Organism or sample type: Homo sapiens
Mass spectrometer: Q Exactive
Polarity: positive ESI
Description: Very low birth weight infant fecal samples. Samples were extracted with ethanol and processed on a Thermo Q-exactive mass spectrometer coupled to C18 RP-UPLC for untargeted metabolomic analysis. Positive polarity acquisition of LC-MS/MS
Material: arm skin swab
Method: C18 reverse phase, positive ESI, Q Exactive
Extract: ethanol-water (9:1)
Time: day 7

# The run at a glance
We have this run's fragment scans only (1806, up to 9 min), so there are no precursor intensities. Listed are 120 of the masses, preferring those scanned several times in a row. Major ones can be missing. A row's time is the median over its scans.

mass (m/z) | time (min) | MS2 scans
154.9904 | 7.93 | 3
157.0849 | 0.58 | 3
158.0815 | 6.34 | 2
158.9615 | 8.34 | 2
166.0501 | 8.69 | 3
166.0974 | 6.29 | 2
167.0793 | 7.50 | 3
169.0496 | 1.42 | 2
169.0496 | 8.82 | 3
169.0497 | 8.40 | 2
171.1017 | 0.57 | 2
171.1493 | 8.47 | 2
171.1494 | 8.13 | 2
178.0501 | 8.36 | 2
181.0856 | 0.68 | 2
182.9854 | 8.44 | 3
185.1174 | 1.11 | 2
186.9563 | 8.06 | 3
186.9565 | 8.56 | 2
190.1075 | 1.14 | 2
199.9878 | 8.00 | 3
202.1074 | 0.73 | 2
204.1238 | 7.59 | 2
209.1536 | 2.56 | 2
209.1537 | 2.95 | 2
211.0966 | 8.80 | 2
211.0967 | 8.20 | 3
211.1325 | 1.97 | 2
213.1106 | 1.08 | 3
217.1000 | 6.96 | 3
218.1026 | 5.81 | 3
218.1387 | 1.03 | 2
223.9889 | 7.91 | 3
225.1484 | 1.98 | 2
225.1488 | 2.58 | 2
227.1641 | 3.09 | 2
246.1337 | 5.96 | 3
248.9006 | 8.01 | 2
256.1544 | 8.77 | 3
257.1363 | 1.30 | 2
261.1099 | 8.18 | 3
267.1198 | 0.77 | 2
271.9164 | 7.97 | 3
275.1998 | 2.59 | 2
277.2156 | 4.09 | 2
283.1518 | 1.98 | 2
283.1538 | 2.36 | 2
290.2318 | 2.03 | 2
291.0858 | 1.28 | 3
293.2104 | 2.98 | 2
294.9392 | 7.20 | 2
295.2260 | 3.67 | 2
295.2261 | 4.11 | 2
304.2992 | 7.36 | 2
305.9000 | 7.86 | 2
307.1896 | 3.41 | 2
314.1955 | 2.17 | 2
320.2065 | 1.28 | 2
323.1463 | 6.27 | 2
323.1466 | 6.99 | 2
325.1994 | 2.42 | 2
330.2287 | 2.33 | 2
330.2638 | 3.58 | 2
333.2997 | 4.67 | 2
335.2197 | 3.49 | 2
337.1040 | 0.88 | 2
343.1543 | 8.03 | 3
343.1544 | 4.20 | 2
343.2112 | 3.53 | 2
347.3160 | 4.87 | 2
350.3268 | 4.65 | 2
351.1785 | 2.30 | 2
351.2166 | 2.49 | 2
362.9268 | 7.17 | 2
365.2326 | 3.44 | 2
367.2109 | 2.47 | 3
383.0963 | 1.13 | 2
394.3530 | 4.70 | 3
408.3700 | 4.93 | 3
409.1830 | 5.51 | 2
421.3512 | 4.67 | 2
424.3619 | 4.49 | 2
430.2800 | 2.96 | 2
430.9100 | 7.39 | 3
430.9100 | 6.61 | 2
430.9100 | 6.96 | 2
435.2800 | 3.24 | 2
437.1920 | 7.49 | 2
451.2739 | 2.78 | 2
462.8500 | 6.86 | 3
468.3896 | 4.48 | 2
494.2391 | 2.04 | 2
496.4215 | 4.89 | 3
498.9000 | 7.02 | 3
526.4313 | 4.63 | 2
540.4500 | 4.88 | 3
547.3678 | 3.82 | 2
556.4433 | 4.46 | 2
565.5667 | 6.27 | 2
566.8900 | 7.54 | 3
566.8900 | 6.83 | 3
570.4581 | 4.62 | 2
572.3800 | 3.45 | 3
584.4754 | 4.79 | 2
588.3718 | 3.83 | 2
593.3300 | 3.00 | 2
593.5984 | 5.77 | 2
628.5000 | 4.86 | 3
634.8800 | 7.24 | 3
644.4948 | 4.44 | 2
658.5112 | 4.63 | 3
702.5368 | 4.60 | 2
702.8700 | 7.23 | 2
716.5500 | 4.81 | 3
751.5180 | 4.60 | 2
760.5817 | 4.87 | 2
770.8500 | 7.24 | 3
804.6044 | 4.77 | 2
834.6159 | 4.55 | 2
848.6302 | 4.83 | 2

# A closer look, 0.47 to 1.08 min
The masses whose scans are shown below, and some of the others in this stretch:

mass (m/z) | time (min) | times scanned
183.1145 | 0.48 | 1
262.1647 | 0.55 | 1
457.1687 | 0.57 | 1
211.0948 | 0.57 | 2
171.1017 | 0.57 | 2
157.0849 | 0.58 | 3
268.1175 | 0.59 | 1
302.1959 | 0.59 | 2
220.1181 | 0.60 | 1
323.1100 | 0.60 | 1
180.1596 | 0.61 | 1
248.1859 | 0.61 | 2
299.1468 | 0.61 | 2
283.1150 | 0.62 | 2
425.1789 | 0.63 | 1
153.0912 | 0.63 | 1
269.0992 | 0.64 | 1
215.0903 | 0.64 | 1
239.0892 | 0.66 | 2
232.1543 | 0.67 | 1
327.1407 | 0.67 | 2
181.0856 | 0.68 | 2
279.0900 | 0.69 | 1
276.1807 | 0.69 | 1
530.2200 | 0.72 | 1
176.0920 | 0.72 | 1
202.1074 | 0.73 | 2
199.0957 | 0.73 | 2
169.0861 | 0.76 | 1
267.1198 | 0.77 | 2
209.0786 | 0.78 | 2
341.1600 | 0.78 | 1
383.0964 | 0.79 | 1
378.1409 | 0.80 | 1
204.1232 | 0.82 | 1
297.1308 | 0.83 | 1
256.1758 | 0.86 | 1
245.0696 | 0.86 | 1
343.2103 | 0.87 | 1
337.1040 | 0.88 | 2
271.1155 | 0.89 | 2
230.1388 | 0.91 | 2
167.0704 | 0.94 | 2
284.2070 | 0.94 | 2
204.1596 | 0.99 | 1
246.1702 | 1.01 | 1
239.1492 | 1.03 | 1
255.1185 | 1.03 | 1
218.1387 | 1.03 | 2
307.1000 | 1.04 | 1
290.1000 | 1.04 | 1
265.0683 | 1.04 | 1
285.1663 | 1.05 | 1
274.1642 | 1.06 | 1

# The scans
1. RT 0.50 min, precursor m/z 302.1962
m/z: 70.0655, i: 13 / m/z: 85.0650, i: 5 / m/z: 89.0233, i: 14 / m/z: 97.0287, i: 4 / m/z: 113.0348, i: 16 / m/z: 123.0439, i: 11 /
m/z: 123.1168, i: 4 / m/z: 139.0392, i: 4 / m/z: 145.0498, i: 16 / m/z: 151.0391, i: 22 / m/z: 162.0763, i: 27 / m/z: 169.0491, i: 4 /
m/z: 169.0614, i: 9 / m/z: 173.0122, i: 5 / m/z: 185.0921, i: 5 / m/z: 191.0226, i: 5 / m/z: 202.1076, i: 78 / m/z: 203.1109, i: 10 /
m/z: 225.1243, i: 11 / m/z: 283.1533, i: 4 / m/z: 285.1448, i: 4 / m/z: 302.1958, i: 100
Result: Tentative composition C15H28NO5+.
Fragment ions: 70.0655 C4H8N+; 85.0650 C5H9O+; 89.0233 C3H5O3+; 97.0287 C5H5O2+; 123.0439 C7H7O2+; 123.1168 C9H15+; 139.0392 C7H7O3+; 145.0498 C6H9O4+; 151.0391 C8H7O3+; 162.0763 C6H12NO4+; 202.1076 C9H16NO4+; 302.1958 precursor
Ranked candidates for C15H27NO5 [M+H]+: CC1(C)CC(O)CC(C)(C)N1CCOC(=O)CCC(=O)O: 0.22; CC1(C)CC(O)CC(C)(C)N1CCOC(=O)CCOC=O: 0.08; something else: 0.70

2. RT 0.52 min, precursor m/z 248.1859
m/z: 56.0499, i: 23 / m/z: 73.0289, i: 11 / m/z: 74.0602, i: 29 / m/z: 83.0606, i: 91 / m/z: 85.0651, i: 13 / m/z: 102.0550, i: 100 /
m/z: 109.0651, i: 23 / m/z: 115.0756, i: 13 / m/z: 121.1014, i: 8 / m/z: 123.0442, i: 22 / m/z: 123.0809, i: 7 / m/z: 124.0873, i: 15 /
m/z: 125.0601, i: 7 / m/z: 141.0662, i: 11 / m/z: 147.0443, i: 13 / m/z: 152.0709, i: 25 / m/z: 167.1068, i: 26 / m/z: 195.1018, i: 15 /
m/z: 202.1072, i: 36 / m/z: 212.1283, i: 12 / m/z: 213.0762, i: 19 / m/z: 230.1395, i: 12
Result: Ion formula C12H26NO4+; adduct and structure open. A better scan would help confirm this.
Fragment ions: 73.0289 C3H5O2+; 109.0651 C7H9O+; 115.0756 C6H11O2+; 121.1014 C9H13+; 123.0442 C7H7O2+; 125.0601 C7H9O2+; 167.1068 C10H15O2+

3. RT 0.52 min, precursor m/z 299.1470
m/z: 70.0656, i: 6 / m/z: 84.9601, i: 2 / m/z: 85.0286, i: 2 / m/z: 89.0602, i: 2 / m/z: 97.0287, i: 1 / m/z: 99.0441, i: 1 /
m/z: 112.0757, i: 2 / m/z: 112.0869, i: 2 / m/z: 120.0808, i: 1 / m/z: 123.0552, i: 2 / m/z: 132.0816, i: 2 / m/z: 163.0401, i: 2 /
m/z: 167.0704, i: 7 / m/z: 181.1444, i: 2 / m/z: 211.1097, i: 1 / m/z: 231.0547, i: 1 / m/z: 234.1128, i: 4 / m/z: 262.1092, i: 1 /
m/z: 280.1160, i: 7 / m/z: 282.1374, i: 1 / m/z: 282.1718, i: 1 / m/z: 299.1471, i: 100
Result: Low-mass fragments fit 132.0816 C9H10N+, 120.0808 C8H10N+, 89.0602 C4H9O2+, 85.0286 C4H5O2+, 70.0656 C4H8N+.

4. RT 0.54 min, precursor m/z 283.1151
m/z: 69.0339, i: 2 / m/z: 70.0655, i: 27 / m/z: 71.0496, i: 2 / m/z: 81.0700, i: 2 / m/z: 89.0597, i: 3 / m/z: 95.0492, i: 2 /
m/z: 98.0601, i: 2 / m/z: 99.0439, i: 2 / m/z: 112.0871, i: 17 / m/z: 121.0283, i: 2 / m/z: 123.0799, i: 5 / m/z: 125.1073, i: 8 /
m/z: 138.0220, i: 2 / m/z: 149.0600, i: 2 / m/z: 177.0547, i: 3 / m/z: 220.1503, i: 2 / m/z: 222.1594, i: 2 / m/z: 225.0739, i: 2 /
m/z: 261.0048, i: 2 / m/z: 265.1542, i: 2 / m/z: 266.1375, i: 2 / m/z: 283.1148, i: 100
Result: Low-mass fragments fit 125.1073 C7H13N2+, 89.0597 C4H9O2+, 81.0700 C6H9+, 70.0655 C4H8N+. Candidate ion formulas, none certain: C10H15N6O4+, score 0.14.

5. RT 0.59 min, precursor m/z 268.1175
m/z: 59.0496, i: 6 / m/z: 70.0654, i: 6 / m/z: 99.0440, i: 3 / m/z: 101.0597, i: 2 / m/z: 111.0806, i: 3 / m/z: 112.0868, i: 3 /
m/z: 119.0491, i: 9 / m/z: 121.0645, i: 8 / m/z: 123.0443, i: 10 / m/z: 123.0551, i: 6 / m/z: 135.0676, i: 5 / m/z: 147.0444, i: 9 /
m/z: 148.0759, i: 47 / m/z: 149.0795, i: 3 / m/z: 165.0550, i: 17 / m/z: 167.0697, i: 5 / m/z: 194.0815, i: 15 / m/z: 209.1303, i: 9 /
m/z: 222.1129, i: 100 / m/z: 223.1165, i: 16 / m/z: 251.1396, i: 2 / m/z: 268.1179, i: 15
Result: Level 3: related to the [M+H]+ ion of a known compound, CC(NC(Cc1ccc(O)cc1)C(=O)O)C(=O)O, with +CH2 (+14.0157 Da). (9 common, 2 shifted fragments) Formula C13H17NO5, [M+H]+. Suggests one more CH2 (methylated form or homolog). The scaffold is a hypothesis.
Fragment ions: 119.0491 C8H7O+; 121.0645 C8H9O+; 123.0443 C7H7O2+; 147.0444 C9H7O2+; 148.0759 C9H10NO+; 165.0550 C9H9O3+; 194.0815 C10H12NO3+; 222.1129 C12H16NO3+; 268.1179 precursor

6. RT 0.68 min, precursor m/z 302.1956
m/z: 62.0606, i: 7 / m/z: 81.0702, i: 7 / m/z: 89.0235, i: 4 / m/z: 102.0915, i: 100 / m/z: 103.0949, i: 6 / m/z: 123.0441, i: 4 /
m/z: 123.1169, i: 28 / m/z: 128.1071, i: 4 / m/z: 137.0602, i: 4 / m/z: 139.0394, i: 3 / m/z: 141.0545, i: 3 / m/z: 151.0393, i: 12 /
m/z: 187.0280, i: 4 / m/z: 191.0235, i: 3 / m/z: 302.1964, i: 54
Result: Tentatively CC1(C)CC(OC(=O)CCC(=O)O)CC(C)(C)N1CCO (C15H27NO5, [M+H]+).
Fragment ions: 62.0606 C2H8NO+; 81.0702 C6H9+; 102.0915 C5H12NO+; 123.0441 C7H7O2+; 123.1169 C9H15+; 128.1071 C7H14NO+; 137.0602 C8H9O2+; 151.0393 C8H7O3+; 302.1964 precursor
Ranked candidates for C15H27NO5 [M+H]+: CC1(C)CC(OC(=O)CCC(=O)O)CC(C)(C)N1CCO: 0.70; something else: 0.30

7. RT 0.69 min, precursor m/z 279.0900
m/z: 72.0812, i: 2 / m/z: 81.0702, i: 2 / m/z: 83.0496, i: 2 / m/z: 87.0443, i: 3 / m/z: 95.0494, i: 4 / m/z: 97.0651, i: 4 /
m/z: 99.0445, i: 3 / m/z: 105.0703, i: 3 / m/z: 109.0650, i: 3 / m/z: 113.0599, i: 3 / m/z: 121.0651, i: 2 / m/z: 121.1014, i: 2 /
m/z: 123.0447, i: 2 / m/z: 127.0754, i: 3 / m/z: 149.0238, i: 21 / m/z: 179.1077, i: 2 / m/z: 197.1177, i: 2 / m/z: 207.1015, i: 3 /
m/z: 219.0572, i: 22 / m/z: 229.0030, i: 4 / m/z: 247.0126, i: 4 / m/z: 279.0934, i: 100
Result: Low-mass fragments fit 121.1014 C9H13+, 105.0703 C8H9+, 87.0443 C4H7O2+, 81.0702 C6H9+, 72.0812 C4H10N+. Candidate ion formulas, none certain: C14H16ClN2O2+, score 0.11.

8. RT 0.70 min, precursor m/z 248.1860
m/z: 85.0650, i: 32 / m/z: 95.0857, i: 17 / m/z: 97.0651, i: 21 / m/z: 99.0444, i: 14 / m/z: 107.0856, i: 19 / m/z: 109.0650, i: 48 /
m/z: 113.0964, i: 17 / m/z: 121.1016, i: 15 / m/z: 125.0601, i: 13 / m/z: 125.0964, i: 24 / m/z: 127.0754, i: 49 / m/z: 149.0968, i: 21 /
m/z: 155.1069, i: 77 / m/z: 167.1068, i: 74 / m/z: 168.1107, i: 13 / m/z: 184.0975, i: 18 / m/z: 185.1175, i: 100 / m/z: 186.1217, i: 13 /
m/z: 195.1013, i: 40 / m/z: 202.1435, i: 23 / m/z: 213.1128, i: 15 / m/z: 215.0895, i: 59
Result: Tentative composition C12H26NO4+.
Fragment ions: 85.0650 C5H9O+; 95.0857 C7H11+; 97.0651 C6H9O+; 99.0444 C5H7O2+; 107.0856 C8H11+; 109.0650 C7H9O+; 113.0964 C7H13O+; 121.1016 C9H13+; 125.0601 C7H9O2+; 125.0964 C8H13O+; 127.0754 C7H11O2+; 149.0968 C10H13O+; 155.1069 C9H15O2+; 167.1068 C10H15O2+; 185.1175 C10H17O3+; 202.1435 C10H20NO3+

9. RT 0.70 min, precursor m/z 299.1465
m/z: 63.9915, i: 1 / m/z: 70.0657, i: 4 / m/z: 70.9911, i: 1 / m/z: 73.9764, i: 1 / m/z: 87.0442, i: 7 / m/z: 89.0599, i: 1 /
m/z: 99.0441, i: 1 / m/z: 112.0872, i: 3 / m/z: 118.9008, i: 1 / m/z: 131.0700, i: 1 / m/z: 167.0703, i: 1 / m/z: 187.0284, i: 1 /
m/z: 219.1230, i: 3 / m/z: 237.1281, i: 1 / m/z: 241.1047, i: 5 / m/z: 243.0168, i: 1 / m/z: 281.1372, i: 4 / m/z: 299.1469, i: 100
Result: Precursor loses H2O to 281.1372. Low-mass fragments fit 89.0599 C4H9O2+, 87.0442 C4H7O2+, 70.0657 C4H8N+.

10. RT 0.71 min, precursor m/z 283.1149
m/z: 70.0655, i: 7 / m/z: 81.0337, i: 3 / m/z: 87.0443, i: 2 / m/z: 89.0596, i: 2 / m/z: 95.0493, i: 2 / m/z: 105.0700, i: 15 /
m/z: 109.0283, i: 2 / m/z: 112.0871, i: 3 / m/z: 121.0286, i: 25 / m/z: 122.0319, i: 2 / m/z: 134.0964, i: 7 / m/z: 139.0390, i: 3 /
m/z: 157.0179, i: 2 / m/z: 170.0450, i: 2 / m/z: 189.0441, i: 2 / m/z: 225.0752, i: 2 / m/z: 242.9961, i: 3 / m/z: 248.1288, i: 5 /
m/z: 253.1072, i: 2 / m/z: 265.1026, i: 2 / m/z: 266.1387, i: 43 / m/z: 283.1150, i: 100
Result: Low-mass fragments fit 134.0964 C9H12N+, 105.0700 C8H9+, 89.0596 C4H9O2+, 87.0443 C4H7O2+, 70.0655 C4H8N+.

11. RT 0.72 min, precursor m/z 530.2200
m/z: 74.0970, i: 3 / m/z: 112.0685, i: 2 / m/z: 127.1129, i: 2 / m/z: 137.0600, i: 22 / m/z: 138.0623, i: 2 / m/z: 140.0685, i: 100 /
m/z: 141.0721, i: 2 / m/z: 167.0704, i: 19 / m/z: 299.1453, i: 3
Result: Tentative composition C24H36NO12+. A better scan would help confirm this. Much of the strong signal is not assigned to this ion.

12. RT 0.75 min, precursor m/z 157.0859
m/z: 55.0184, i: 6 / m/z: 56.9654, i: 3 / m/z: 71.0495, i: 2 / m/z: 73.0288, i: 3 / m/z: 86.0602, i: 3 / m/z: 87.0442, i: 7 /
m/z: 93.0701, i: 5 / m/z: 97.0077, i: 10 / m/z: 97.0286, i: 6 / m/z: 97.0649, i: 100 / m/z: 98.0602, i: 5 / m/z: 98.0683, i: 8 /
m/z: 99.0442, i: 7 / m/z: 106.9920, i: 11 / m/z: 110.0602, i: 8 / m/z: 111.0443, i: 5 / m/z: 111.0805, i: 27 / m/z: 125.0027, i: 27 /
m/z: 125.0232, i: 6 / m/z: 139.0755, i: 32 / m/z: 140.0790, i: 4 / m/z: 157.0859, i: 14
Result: Ion C8H13O3+, likely [M+H]+ of C8H12O3; structure open.
Fragment ions: 55.0184 C3H3O+; 87.0442 C4H7O2+; 93.0701 C7H9+; 97.0286 C5H5O2+; 97.0649 C6H9O+; 99.0442 C5H7O2+; 111.0443 C6H7O2+; 111.0805 C7H11O+; 139.0755 C8H11O2+; 157.0859 precursor
Ranked candidates for C8H12O3 [M+H]+: 6-(2-oxopropyl)oxan-2-one, CC(=O)CC1CCCC(=O)O1: 0.14; 5-butanoyloxolan-2-one, CCCC(=O)C1CCC(=O)O1: 0.08; 3-(3-oxobutyl)oxolan-2-one, CC(=O)CCC1CCOC1=O: 0.04; something else: 0.74

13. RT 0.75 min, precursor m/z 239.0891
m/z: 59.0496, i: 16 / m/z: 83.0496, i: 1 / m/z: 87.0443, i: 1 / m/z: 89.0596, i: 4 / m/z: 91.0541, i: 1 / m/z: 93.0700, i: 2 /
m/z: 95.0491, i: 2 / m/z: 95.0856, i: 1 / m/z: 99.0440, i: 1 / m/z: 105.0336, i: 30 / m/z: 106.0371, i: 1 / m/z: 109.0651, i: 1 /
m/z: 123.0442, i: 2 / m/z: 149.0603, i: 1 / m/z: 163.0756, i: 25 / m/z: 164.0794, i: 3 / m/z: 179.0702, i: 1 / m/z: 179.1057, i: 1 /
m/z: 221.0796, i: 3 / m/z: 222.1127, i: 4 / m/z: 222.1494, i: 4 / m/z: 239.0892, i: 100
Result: Tentative composition C10H16NaO5+. A better scan would help confirm this.
Fragment ions: 59.0496 C3H7O+; 83.0496 C5H7O+; 87.0443 C4H7O2+; 89.0596 C4H9O2+; 91.0541 C7H7+; 93.0700 C7H9+; 95.0491 C6H7O+; 95.0856 C7H11+; 99.0440 C5H7O2+; 105.0336 C7H5O+; 109.0651 C7H9O+; 123.0442 C7H7O2+; 149.0603 C9H9O2+; 163.0756 C10H11O2+; 179.0702 C10H11O3+; 221.0796 C10H14NaO4+; 239.0892 precursor

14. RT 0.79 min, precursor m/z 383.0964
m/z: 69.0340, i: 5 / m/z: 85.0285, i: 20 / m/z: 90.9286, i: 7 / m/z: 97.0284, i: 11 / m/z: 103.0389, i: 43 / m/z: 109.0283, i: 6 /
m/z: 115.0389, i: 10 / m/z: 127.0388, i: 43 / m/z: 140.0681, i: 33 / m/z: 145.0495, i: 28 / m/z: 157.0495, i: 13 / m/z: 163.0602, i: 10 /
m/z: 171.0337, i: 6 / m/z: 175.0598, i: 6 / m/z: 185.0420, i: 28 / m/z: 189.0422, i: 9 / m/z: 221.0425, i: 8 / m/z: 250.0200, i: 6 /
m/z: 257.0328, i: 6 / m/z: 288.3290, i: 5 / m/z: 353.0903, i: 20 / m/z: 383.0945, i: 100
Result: Tentative composition C15H20NaO10+. A better scan would help confirm this.
Fragment ions: 69.0340 C4H5O+; 85.0285 C4H5O2+; 97.0284 C5H5O2+; 103.0389 C4H7O3+; 109.0283 C6H5O2+; 115.0389 C5H7O3+; 127.0388 C6H7O3+; 145.0495 C6H9O4+; 157.0495 C7H9O4+; 163.0602 C6H11O5+; 175.0598 C7H11O5+; 185.0420 C6H10NaO5+; 221.0425 C9H10NaO5+; 383.0945 precursor

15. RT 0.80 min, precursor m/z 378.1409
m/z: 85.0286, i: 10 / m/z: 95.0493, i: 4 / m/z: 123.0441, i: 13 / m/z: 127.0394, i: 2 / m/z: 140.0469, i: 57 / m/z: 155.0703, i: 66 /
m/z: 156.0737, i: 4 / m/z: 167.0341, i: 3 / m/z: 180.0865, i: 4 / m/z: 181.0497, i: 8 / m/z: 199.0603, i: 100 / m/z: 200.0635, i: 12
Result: [M+NH4]+ of C15H20O10: Glucosyringic acid, COc1cc(C(=O)O)cc(OC)c1OC1OC(CO)C(O)C(O)C1O, or an isomer much like it.
Fragment ions: 85.0286 C4H5O2+; 123.0441 C7H7O2+; 140.0469 C7H8O3+•; 155.0703 C8H11O3+; 181.0497 C9H9O4+; 199.0603 C9H11O5+
Ranked candidates for C15H20O10 [M+NH4]+: Glucosyringic acid, COc1cc(C(=O)O)cc(OC)c1OC1OC(CO)C(O)C(O)C1O: 0.40; Benzoic acid + 1O, 2MeO, O-Hex, COc1cc(C(=O)OC2OC(CO)C(O)C(O)C2O)cc(OC)c1O: 0.12; something else: 0.48

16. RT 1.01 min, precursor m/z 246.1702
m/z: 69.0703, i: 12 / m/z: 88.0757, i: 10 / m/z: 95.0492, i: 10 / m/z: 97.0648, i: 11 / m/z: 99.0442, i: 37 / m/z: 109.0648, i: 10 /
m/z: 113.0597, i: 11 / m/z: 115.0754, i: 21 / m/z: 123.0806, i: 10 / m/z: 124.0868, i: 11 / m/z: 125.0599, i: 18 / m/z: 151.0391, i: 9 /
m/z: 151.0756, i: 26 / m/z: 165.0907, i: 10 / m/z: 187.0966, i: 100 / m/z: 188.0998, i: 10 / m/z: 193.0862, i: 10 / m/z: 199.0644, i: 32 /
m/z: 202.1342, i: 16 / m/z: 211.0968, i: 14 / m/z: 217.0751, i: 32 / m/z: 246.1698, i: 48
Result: Ion C12H24NO4+, likely [M]+ of C12H24NO4; structure open.
Fragment ions: 69.0703 C5H9+; 88.0757 C4H10NO+; 95.0492 C6H7O+; 97.0648 C6H9O+; 99.0442 C5H7O2+; 109.0648 C7H9O+; 113.0597 C6H9O2+; 115.0754 C6H11O2+; 125.0599 C7H9O2+; 151.0756 C9H11O2+; 165.0907 C10H13O2+; 187.0966 C9H15O4+; 246.1698 precursor
Ranked candidates for C12H24NO4 [M]+: 2-(6-carboxyhexanoyloxy)ethyl-trimethylazanium, C[N+](C)(C)CCOC(=O)CCCCCC(=O)O (in silico): 0.12; something else: 0.88

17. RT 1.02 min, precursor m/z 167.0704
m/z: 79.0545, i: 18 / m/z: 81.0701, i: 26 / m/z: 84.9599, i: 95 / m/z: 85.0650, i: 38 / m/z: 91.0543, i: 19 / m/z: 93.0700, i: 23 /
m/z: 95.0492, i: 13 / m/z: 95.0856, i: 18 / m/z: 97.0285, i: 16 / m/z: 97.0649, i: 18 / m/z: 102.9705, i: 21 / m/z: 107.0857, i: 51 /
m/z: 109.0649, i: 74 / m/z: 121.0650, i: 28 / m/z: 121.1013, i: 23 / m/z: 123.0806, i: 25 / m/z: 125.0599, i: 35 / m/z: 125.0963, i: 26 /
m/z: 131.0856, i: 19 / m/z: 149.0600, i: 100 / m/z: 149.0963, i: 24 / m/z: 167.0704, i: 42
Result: Ion C9H11O3+, likely [M+H]+ of C9H10O3; structure open.
Fragment ions: 79.0545 C6H7+; 81.0701 C6H9+; 85.0650 C5H9O+; 91.0543 C7H7+; 93.0700 C7H9+; 95.0492 C6H7O+; 95.0856 C7H11+; 97.0285 C5H5O2+; 97.0649 C6H9O+; 109.0649 C7H9O+; 121.0650 C8H9O+; 125.0599 C7H9O2+; 149.0600 C9H9O2+; 167.0704 precursor
Ranked candidates for C9H10O3 [M+H]+: 3-phenyllactic acid, O=C(O)C(O)Cc1ccccc1: 0.06; 3-[5-(hydroxymethyl)furan-2-yl]-2-methylprop-2-enal, CC(C=O)=Cc1ccc(CO)o1: 0.04; something else: 0.90

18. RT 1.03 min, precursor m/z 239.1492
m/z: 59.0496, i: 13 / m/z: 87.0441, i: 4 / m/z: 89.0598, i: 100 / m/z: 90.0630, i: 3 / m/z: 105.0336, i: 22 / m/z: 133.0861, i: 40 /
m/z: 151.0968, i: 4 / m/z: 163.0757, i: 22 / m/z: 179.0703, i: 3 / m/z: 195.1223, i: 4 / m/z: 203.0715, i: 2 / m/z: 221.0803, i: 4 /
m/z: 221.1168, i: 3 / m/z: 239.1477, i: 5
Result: Likely pentaethylene glycol, OCCOCCOCCOCCOCCO or a close isomer (C10H22O6, [M+H]+).
Fragment ions: 59.0496 C3H7O+; 89.0598 C4H9O2+; 105.0336 C7H5O+; 133.0861 C6H13O3+; 239.1477 precursor
Ranked candidates for C10H22O6 [M+H]+: pentaethylene glycol, OCCOCCOCCOCCOCCO: 0.45; something else: 0.55

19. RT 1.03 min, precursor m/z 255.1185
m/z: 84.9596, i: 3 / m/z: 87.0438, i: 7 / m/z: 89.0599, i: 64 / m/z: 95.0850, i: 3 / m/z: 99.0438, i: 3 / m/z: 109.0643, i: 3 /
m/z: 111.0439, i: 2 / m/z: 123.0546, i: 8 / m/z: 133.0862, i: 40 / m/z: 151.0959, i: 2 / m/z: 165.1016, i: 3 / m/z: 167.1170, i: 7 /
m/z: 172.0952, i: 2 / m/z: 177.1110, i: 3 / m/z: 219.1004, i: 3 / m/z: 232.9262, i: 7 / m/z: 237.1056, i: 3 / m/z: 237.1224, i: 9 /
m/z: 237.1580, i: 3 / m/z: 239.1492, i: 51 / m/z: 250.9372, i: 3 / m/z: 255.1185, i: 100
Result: Tentative composition C11H20NaO5+. A better scan would help confirm this.
Fragment ions: 87.0438 C4H7O2+; 89.0599 C4H9O2+; 99.0438 C5H7O2+; 133.0862 C6H13O3+; 177.1110 C8H17O4+; 255.1185 precursor

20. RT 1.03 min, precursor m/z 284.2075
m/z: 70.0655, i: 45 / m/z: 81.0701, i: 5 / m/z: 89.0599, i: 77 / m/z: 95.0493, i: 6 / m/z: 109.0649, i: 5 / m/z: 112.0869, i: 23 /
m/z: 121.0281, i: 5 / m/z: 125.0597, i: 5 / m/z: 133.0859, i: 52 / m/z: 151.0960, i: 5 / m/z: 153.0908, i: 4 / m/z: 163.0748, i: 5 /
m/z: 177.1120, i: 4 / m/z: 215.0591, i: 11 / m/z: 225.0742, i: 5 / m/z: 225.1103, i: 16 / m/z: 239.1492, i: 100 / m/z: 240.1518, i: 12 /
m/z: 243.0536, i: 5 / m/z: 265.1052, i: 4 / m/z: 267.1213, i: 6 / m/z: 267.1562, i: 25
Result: Ion formula C12H30NO6+; adduct and structure open. Class: Organooxygen compounds. A better scan would help confirm this.
Fragment ions: 81.0701 C6H9+; 89.0599 C4H9O2+; 95.0493 C6H7O+; 109.0649 C7H9O+; 125.0597 C7H9O2+; 133.0859 C6H13O3+; 151.0960 C6H15O4+; 153.0908 C9H13O2+; 239.1492 C10H23O6+

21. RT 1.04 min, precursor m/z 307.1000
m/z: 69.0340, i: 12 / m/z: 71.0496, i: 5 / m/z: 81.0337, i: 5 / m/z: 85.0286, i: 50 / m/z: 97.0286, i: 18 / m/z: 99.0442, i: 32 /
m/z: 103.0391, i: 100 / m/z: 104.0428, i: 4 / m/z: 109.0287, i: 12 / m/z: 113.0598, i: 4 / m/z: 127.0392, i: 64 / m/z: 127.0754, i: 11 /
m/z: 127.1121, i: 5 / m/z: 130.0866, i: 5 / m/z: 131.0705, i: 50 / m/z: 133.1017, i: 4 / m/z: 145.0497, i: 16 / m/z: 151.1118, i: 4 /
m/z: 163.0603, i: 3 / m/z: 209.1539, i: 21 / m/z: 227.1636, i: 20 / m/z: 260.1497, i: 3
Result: Ion C12H19O9+, likely [M+H]+ of C12H18O9; structure open.
Fragment ions: 69.0340 C4H5O+; 71.0496 C4H7O+; 81.0337 C5H5O+; 85.0286 C4H5O2+; 97.0286 C5H5O2+; 99.0442 C5H7O2+; 103.0391 C4H7O3+; 109.0287 C6H5O2+; 127.0392 C6H7O3+; 127.0754 C7H11O2+; 127.1121 C8H15O+; 131.0705 C6H11O3+; 145.0497 C6H9O4+

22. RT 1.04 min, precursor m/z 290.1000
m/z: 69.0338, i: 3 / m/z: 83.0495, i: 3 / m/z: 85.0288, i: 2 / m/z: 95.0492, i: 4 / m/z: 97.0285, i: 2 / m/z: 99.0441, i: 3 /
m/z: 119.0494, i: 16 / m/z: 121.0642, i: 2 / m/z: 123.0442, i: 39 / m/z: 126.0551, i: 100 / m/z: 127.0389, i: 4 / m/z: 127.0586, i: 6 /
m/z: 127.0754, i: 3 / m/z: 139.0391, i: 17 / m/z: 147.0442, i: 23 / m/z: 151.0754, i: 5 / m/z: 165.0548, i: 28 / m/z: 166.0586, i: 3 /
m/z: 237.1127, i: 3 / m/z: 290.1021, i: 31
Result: Ion C15H16NO5+, likely [M+H]+ of C15H15NO5; structure open.
Fragment ions: 95.0492 C6H7O+; 119.0494 C8H7O+; 123.0442 C7H7O2+; 126.0551 C6H8NO2+; 127.0389 C6H7O3+; 139.0391 C7H7O3+; 147.0442 C9H7O2+; 151.0754 C9H11O2+; 165.0548 C9H9O3+; 290.1021 precursor

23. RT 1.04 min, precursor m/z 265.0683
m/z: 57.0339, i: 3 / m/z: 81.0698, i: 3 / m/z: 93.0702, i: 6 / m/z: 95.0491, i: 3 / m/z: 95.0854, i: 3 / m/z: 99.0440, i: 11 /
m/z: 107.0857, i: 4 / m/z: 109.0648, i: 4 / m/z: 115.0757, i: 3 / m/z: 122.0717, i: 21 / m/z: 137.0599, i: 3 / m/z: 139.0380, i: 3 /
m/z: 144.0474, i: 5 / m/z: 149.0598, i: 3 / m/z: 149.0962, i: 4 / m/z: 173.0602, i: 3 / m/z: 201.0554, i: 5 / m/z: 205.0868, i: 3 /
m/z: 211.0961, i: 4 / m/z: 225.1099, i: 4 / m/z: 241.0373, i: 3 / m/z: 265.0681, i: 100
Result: Low-mass fragments fit 107.0857 C8H11+, 95.0854 C7H11+, 93.0702 C7H9+, 81.0698 C6H9+, 57.0339 C3H5O+.

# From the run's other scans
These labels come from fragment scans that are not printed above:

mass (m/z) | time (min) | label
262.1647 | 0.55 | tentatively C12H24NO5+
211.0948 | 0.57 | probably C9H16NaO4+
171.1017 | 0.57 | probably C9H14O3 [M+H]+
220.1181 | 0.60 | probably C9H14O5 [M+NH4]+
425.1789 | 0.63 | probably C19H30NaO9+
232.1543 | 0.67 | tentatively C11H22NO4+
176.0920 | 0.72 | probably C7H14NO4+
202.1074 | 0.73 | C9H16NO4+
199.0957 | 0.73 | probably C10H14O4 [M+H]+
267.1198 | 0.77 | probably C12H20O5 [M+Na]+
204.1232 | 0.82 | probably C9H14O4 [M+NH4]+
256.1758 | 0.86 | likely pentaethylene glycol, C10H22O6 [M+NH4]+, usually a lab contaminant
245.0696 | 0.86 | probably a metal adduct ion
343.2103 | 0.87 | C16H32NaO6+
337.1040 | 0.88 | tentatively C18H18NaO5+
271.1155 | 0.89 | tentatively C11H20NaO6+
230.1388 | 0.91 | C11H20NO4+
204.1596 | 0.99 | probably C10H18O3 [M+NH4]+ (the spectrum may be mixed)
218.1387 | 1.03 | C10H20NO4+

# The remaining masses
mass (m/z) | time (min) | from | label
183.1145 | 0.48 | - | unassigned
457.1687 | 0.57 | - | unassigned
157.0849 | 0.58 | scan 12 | probably C8H12O3 [M+H]+
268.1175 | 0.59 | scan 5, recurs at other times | probably C13H17NO5 [M+H]+ (perhaps background, or a peak's tail)
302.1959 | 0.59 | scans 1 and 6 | tentatively CC1(C)CC(OC(=O)CCC(=O)O)CC(C)(C)N1CCO, C15H27NO5 [M+H]+, usually a lab contaminant
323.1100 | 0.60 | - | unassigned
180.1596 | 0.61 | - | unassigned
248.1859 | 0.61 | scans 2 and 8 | probably C12H26NO4+
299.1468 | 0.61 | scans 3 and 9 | unassigned
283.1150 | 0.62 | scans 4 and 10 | unassigned
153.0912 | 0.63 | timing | probably [M+H-H2O]+ of the molecule that gives 171.1017 (C9H14O3)
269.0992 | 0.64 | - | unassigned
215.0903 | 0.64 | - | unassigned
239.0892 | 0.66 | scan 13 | tentatively C10H16NaO5+
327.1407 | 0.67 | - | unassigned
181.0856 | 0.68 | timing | probably [M+H-H2O]+ of the molecule that gives 199.0957 (C10H14O4)
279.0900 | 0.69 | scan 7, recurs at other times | unassigned (perhaps background, or a peak's tail)
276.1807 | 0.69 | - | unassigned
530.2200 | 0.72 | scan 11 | tentatively C24H36NO12+ (the spectrum may be mixed)
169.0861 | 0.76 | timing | probably [M+H-H2O]+ of the molecule that gives 204.1232 (C9H14O4)
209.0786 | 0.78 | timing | probably [M+Na]+ of the molecule that gives 204.1232 (C9H14O4)
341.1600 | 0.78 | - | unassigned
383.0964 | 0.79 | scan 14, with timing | probably [M+Na]+ of the molecule that gives 378.1409 (Glucosyringic acid or an isomer)
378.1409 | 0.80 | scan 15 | Glucosyringic acid or an isomer, C15H20O10 [M+NH4]+
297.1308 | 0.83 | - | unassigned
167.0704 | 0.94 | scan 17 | probably C9H10O3 [M+H]+
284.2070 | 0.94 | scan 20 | probably C12H30NO6+
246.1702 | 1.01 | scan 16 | probably C12H24NO4 [M]+
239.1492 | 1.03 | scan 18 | likely pentaethylene glycol or an isomer, C10H22O6 [M+H]+, usually a lab contaminant
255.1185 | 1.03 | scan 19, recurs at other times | tentatively C11H20NaO5+ (perhaps background, or a peak's tail)
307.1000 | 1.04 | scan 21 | probably C12H18O9 [M+H]+
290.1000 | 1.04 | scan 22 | probably C15H15NO5 [M+H]+
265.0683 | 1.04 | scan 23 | unassigned
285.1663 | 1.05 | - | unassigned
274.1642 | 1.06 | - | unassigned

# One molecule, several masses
- At 0.57 min, 2 masses probably come from one molecule, C9H14O3: 171.1017 [M+H]+ and 153.0912 [M+H-H2O]+.
- At 0.73 min, 2 masses probably come from one molecule, C10H14O4: 199.0957 [M+H]+ and 181.0856 [M+H-H2O]+.
- At 0.80 min, 2 masses probably come from one molecule, Glucosyringic acid or an isomer (C15H20O10): 378.1409 [M+NH4]+ and 383.0964 [M+Na]+.
- At 0.82 min, 3 masses probably come from one molecule, C9H14O4: 204.1232 [M+NH4]+, 209.0786 [M+Na]+ and 169.0861 [M+H-H2O]+.